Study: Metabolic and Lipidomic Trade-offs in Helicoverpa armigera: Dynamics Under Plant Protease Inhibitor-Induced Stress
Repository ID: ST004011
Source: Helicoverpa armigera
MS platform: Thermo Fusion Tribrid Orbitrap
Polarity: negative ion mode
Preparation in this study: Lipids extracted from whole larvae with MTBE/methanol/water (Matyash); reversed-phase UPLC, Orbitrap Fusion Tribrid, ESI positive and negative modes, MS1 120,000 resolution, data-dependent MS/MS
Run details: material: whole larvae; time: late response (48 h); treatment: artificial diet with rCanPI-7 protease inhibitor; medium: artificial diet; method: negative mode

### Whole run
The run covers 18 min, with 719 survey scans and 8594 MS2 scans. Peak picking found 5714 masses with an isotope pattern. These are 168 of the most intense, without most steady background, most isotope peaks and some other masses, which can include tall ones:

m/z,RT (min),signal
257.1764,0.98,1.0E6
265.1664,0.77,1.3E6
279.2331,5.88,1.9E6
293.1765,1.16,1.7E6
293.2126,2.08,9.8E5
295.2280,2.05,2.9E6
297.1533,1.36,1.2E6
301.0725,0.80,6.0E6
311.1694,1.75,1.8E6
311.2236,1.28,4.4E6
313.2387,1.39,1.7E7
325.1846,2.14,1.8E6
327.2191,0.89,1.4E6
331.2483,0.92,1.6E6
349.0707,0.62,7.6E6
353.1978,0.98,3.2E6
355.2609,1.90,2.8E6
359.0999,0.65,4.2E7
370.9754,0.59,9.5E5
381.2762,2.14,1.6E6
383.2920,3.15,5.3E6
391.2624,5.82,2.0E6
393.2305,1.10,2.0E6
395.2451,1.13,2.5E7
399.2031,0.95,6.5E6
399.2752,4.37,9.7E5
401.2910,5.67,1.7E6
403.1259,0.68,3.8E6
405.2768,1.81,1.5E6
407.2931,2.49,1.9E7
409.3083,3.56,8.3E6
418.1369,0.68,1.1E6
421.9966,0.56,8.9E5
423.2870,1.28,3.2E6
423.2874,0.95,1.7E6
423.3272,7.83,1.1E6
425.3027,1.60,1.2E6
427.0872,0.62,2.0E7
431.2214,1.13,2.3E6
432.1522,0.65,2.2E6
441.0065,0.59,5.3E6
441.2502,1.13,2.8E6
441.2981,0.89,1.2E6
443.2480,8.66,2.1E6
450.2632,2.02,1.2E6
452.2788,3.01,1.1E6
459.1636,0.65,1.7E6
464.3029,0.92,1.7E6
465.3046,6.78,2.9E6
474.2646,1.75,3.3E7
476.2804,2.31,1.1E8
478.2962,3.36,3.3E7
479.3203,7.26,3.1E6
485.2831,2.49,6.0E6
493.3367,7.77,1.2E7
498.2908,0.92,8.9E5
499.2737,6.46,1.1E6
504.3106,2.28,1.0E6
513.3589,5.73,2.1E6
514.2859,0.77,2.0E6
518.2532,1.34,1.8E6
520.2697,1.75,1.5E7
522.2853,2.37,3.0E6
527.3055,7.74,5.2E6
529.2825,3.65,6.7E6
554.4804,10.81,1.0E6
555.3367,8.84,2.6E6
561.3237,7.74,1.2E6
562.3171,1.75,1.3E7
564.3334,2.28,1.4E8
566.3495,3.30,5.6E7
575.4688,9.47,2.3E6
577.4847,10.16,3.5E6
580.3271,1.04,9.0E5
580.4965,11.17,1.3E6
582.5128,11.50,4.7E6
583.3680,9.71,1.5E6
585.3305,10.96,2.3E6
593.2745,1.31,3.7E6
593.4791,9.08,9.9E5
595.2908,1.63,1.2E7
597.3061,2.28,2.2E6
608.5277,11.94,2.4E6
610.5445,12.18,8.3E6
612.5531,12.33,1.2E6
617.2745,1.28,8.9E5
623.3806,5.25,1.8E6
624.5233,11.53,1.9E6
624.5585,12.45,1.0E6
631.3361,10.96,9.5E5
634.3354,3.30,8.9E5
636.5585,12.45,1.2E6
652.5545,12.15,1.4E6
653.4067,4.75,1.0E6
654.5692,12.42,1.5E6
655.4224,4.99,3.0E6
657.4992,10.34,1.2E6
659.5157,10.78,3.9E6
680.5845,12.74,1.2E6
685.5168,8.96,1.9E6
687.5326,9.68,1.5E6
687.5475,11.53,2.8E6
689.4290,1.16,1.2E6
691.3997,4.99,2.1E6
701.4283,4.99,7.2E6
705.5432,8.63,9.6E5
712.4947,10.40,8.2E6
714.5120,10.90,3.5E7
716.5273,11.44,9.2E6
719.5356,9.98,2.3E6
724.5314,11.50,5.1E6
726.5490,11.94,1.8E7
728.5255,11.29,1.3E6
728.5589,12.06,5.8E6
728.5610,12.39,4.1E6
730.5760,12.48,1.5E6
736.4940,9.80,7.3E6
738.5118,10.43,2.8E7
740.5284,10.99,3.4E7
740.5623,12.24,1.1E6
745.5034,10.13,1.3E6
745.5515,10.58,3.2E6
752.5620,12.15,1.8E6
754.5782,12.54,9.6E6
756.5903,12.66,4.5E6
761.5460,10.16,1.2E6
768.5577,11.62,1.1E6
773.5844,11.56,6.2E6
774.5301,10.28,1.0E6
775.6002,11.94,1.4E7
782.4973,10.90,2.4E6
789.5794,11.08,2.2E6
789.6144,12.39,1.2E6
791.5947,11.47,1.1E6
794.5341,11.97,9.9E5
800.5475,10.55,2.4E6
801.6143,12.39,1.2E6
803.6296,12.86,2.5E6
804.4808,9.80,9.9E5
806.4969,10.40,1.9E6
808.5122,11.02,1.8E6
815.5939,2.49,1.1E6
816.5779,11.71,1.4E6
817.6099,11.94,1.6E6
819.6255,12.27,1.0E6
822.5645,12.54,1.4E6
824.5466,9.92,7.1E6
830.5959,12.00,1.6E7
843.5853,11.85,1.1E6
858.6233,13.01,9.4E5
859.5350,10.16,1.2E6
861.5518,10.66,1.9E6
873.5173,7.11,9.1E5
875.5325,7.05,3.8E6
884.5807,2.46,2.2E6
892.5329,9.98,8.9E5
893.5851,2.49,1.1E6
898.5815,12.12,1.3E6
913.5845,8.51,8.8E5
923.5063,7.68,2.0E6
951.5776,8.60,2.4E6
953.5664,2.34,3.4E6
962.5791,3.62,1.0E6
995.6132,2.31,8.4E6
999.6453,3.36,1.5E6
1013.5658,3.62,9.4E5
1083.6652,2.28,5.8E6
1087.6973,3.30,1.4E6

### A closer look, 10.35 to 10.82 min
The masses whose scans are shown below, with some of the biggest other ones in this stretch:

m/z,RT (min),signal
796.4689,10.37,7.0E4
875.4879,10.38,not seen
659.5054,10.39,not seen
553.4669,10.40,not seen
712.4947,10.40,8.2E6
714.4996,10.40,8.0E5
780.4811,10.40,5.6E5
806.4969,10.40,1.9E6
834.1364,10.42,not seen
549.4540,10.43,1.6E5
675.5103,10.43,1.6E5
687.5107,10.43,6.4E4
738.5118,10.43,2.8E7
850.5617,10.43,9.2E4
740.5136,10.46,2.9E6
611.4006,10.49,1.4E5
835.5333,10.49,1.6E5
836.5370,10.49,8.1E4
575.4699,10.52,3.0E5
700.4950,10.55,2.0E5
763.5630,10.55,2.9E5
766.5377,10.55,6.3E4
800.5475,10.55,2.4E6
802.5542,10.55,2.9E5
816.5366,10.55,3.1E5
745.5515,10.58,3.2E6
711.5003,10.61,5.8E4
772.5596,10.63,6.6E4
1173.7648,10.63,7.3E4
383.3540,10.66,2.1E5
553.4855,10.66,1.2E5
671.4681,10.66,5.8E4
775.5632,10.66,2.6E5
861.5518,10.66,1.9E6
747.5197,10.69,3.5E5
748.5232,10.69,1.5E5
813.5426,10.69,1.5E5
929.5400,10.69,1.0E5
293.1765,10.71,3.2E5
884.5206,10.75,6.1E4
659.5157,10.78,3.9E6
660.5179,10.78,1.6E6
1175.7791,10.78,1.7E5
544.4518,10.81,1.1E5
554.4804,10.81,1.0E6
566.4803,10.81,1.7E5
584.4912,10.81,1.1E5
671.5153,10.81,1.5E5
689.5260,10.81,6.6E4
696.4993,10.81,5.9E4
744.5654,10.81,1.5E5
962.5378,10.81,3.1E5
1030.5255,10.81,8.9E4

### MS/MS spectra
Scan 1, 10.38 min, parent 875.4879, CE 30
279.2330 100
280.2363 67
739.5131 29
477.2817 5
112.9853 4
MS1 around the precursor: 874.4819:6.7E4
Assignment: Ion formula probably C44H77O13P2-.
Fragment ions: 279.2330: C18H31O2-
Structure candidates for C44H78O13P2 [M-H]-, most likely first: PGP(18:2n6/20:3n9), CCCCCC=CCC=CCCCCCCCC(=O)OCC(COP(=O)(O)OCC(O)COP(=O)(O)O)OC(=O)CCCC=CCC=CCC=CCCCCCCCC 16%; CCCCCC=CCC=CCC=CCCCCCCC(=O)OC(COC(=O)CCCCCCCC=CCC=CCCCCC)COP(=O)(O)OCC(O)COP(=O)(O)O 11%; CCC=CCC=CCC=CCCCCCCCCCC(=O)OC(COC(=O)CCCCCCCC=CCC=CCCCCC)COP(=O)(O)OCC(O)COP(=O)(O)O 6%; CCCCCC=CCC=CCC=CCC=CCCCCCC(=O)OC(COC(=O)CCCCCCCC=CCCCCCC)COP(=O)(O)OCC(O)COP(=O)(O)O 4%; none of these 63%

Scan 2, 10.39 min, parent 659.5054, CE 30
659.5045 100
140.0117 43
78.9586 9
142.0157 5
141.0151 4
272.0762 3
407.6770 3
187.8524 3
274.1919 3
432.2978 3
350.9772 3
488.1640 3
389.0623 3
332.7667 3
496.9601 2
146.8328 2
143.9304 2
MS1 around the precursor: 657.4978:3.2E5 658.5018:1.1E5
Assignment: A weak lead: PE-Cer 34:2;O2, C36H71N2O6P, [M-H]-. What was isolated is the M+2 isotope of that ion.

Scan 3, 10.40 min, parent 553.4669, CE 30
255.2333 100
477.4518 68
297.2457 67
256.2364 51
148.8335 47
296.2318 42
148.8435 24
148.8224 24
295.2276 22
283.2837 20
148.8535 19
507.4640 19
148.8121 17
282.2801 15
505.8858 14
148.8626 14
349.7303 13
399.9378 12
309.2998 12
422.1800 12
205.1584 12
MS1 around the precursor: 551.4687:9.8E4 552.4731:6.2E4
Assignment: Ion formula probably C33H62NO5-. What was isolated is the M+1 isotope of that ion.

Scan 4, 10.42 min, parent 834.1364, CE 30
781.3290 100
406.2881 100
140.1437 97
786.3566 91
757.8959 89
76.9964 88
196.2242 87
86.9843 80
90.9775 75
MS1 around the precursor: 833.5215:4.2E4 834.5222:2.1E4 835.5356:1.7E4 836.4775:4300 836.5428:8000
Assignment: Ion formula probably C25H39N7O17P3S-. Some main peaks are unassigned, so the spectrum may be mixed.

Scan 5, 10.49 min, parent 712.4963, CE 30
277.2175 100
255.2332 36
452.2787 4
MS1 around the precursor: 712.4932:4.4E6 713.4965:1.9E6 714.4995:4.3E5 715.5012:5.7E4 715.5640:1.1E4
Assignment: phosphatidylethanolamine; PE 16:0_18:3; C39H72NO8P; [M-H]-. Double-bond positions are not determined.
Fragment ions: 452.2787: C21H43NO7P-; 277.2175: C18H29O2-; 255.2332: C16H31O2-

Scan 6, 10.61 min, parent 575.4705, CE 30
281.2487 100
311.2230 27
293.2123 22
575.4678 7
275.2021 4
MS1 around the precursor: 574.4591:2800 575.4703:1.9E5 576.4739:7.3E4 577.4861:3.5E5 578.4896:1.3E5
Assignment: Ion formula probably C36H63O5-. Class: Fatty Acyls.
Fragment ions: 575.4678: precursor; 311.2230: C18H31O4-; 293.2123: C18H29O3-; 281.2487: C18H33O2-; 275.2021: C18H27O2-

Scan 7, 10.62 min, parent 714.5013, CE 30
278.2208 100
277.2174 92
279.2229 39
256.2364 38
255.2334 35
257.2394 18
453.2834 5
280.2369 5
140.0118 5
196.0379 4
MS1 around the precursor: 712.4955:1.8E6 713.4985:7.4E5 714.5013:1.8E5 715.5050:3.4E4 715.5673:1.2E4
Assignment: Ion formula probably C39H71NO8P-. What was isolated is the M+2 isotope of that ion.

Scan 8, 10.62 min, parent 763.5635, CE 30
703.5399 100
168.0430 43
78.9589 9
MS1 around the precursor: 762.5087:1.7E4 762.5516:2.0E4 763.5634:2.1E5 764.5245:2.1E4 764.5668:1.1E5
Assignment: Ion C40H80N2O9P-, likely [M+HCOO]- of C39H79N2O7P; structure open.
Fragment ions: 703.5399: C38H76N2O7P- loss of C2H4O2; 168.0430: C4H11NO4P-; 78.9589: O3P-

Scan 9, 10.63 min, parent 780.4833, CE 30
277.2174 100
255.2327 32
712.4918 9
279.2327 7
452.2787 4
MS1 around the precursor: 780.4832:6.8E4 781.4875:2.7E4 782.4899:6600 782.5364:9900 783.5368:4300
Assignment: Elutes with scan 5, and the two masses fit one molecule, C39H72NO8P, as [M-H]- there and [M-H+HCOONa]- here. So this ion is probably C40H72NNaO10P-.
Fragment ions: 279.2327: C18H31O2-; 277.2174: C18H29O2-; 255.2327: C16H31O2-

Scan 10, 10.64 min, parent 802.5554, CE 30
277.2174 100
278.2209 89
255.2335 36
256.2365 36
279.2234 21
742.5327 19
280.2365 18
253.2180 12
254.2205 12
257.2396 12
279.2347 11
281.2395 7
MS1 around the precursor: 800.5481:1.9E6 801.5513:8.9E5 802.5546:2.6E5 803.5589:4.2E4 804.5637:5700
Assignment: Ion formula probably C43H79NO10P-. What was isolated is the M+2 isotope of that ion.

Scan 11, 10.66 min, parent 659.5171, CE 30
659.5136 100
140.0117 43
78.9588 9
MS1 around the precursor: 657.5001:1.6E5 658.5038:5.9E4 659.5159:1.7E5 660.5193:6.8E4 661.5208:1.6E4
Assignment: Ion C36H72N2O6P-, likely [M-H]- of C36H73N2O6P; structure open. Class: Organic phosphoric acids and derivatives. A better scan would help confirm this.
Fragment ions: 659.5136: precursor; 140.0117: C2H7NO4P-; 78.9588: O3P-

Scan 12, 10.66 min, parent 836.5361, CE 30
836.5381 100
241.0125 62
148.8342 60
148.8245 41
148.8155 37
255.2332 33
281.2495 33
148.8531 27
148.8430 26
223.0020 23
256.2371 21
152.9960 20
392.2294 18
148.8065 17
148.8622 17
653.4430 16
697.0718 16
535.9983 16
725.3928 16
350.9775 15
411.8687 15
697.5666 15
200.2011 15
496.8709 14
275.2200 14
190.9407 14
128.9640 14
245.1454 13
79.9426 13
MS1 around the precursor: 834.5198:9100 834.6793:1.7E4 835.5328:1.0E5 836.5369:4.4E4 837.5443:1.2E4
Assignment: Ion formula probably C43H80O13P-. What was isolated is the M+1 isotope of that ion.

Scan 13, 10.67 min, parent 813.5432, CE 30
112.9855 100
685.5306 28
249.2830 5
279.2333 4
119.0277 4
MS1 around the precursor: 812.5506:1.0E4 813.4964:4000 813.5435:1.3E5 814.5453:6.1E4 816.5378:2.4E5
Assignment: Ion formula probably C41H79N2NaO10P-. Another ion of the same compound would help confirm this.
Fragment ions: 279.2333: C18H31O2-; 112.9855: C2H2NaO4-

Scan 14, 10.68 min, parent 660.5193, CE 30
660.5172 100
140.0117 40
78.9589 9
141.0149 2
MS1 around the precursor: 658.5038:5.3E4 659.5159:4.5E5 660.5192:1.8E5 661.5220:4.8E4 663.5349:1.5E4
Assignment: Likely the lipid PE-Cer 34:1;O2 (C36H73N2O6P, [M-H]-). What was isolated is the M+1 isotope of that ion.

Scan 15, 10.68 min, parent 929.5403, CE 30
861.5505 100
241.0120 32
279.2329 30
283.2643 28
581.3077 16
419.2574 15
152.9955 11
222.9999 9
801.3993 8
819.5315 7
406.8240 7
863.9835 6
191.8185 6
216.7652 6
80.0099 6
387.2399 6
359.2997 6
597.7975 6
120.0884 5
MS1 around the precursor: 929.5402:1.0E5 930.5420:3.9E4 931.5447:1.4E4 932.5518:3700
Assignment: A weak lead: PI 36:2, C45H83O13P, [M-H+HCOONa]-. Another ion of the same compound would help confirm this.
Fragment ions: 819.5315: C46H75O12-; 387.2399: C20H35O7-; 283.2643: C18H35O2-; 279.2329: C18H31O2-

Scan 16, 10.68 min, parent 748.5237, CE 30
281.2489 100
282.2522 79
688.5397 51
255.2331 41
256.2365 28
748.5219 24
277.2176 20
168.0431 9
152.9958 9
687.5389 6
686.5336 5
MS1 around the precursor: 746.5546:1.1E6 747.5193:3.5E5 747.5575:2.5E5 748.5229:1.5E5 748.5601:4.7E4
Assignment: Ion formula probably C40H76O10P-.

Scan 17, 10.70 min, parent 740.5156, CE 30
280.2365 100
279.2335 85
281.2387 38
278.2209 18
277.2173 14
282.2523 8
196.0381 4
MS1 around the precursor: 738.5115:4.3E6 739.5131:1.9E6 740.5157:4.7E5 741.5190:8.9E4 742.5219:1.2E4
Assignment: Ion formula probably C41H73NO8P-. Class: Glycerophospholipids. What was isolated is the M+2 isotope of that ion.

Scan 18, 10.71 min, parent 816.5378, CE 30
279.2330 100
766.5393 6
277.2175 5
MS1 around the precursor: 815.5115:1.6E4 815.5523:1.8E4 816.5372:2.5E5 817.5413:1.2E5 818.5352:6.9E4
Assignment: Ion formula probably C44H80ClNO8P-.
Fragment ions: 279.2330: C18H31O2-; 277.2175: C18H29O2-

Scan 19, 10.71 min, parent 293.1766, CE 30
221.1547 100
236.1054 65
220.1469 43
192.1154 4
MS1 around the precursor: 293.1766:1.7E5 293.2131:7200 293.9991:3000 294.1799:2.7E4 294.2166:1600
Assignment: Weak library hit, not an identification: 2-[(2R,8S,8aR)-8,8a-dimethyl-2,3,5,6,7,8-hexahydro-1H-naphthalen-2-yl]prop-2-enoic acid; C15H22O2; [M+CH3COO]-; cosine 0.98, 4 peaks. Ranked ion formulas (unconfirmed): C17H25O4- 0.89.

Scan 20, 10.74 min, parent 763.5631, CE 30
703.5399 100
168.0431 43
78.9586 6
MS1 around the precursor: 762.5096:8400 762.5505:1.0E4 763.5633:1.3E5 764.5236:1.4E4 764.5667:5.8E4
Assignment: Ion C40H80N2O9P-, likely [M+HCOO]- of C39H79N2O7P; structure open.
Fragment ions: 703.5399: C38H76N2O7P- loss of C2H4O2; 168.0431: C4H11NO4P-; 78.9586: O3P-

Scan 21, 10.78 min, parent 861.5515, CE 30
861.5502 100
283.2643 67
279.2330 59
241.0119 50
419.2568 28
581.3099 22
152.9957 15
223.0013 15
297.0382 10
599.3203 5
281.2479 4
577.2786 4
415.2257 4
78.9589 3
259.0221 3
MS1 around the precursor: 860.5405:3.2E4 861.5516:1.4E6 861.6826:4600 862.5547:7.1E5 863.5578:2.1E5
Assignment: Appears at about the same time as scan 15, and together they fit one molecule, C45H83O13P, as [M-H+HCOONa]- there and [M-H]- here. Lipid: PI 18:0_18:2 (C45H83O13P, [M-H]-).
Fragment ions: 861.5502: precursor; 599.3203: C27H52O12P-; 581.3099: C27H50O11P-; 577.2786: C27H46O11P-; 297.0382: C9H14O9P-; 283.2643: C18H35O2-; 281.2479: C18H33O2-; 279.2330: C18H31O2-; 259.0221: C6H12O9P-; 241.0119: C6H10O8P-; 223.0013: C6H8O7P-; 152.9957: C3H6O5P-; 78.9589: O3P-

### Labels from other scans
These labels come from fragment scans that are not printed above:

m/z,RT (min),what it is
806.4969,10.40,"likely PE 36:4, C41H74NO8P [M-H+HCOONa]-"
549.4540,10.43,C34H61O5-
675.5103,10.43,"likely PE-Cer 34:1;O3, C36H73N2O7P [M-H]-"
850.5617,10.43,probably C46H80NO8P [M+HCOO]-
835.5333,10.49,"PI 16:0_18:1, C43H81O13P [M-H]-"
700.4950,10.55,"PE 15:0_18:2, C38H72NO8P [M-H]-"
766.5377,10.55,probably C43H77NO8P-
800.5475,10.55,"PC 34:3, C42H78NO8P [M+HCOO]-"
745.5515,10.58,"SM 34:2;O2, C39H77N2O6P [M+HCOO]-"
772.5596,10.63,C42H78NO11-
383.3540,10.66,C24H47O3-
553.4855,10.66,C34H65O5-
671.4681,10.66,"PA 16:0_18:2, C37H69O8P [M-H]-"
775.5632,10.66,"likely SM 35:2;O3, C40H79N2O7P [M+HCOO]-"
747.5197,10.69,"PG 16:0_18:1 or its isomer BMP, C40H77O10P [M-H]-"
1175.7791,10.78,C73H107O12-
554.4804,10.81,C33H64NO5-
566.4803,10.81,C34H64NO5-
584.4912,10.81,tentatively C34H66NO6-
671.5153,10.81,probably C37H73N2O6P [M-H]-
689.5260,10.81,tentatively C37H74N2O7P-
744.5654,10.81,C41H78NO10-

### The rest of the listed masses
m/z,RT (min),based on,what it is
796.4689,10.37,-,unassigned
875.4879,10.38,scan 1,"tentatively C44H77O13P2- (not in the survey scan, so doubtful)"
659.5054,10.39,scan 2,"perhaps an isotope peak of C36H70N2O6P- (not in the survey scan, so doubtful)"
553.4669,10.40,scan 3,"perhaps an isotope peak of C33H62NO5- (not in the survey scan, so doubtful)"
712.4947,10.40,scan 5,"PE 16:0_18:3, C39H72NO8P [M-H]-"
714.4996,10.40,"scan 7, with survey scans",probably an isotope peak of 712.4947
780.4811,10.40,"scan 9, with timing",probably [M-H+HCOONa]- of the molecule that gives 712.4947 (PE 16:0_18:3)
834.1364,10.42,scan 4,"tentatively C25H39N7O17P3S- (the spectrum may be mixed) (not in the survey scan, so doubtful)"
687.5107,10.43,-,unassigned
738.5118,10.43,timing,probably [M-H]- of the molecule that gives 806.4969 (likely PE 36:4)
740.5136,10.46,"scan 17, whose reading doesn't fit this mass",unassigned
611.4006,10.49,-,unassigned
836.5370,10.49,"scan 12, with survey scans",probably an isotope peak of 835.5333
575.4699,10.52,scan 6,tentatively C36H63O5-
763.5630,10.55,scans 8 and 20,probably C39H79N2O7P [M+HCOO]-
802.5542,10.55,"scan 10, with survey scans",probably an isotope peak of 800.5475
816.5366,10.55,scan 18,tentatively C44H80ClNO8P-
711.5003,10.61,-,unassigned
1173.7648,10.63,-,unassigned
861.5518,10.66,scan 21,"PI 18:0_18:2, C45H83O13P [M-H]-"
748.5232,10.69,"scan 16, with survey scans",probably an isotope peak of 747.5197
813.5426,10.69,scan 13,tentatively C41H79N2NaO10P-
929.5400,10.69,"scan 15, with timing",probably [M-H+HCOONa]- of the molecule that gives 861.5518 (PI 18:0_18:2)
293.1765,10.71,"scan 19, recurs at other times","unassigned (perhaps background, or a peak's tail)"
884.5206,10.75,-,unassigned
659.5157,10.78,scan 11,probably C36H73N2O6P [M-H]-
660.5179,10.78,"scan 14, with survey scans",probably an isotope peak of 659.5157
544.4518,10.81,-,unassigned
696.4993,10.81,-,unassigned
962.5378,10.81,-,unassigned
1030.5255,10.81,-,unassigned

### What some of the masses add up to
- At 10.40 min, 2 masses probably come from one molecule, PE 16:0_18:3 (C39H72NO8P): 712.4947 [M-H]- and 780.4811 [M-H+HCOONa]-.
- At 10.40 min, 2 masses probably come from one molecule, likely PE 36:4 (C41H74NO8P): 806.4969 [M-H+HCOONa]- and 738.5118 [M-H]-.
- At 10.66 min, 2 masses probably come from one molecule, PI 18:0_18:2 (C45H83O13P): 861.5518 [M-H]- and 929.5400 [M-H+HCOONa]-.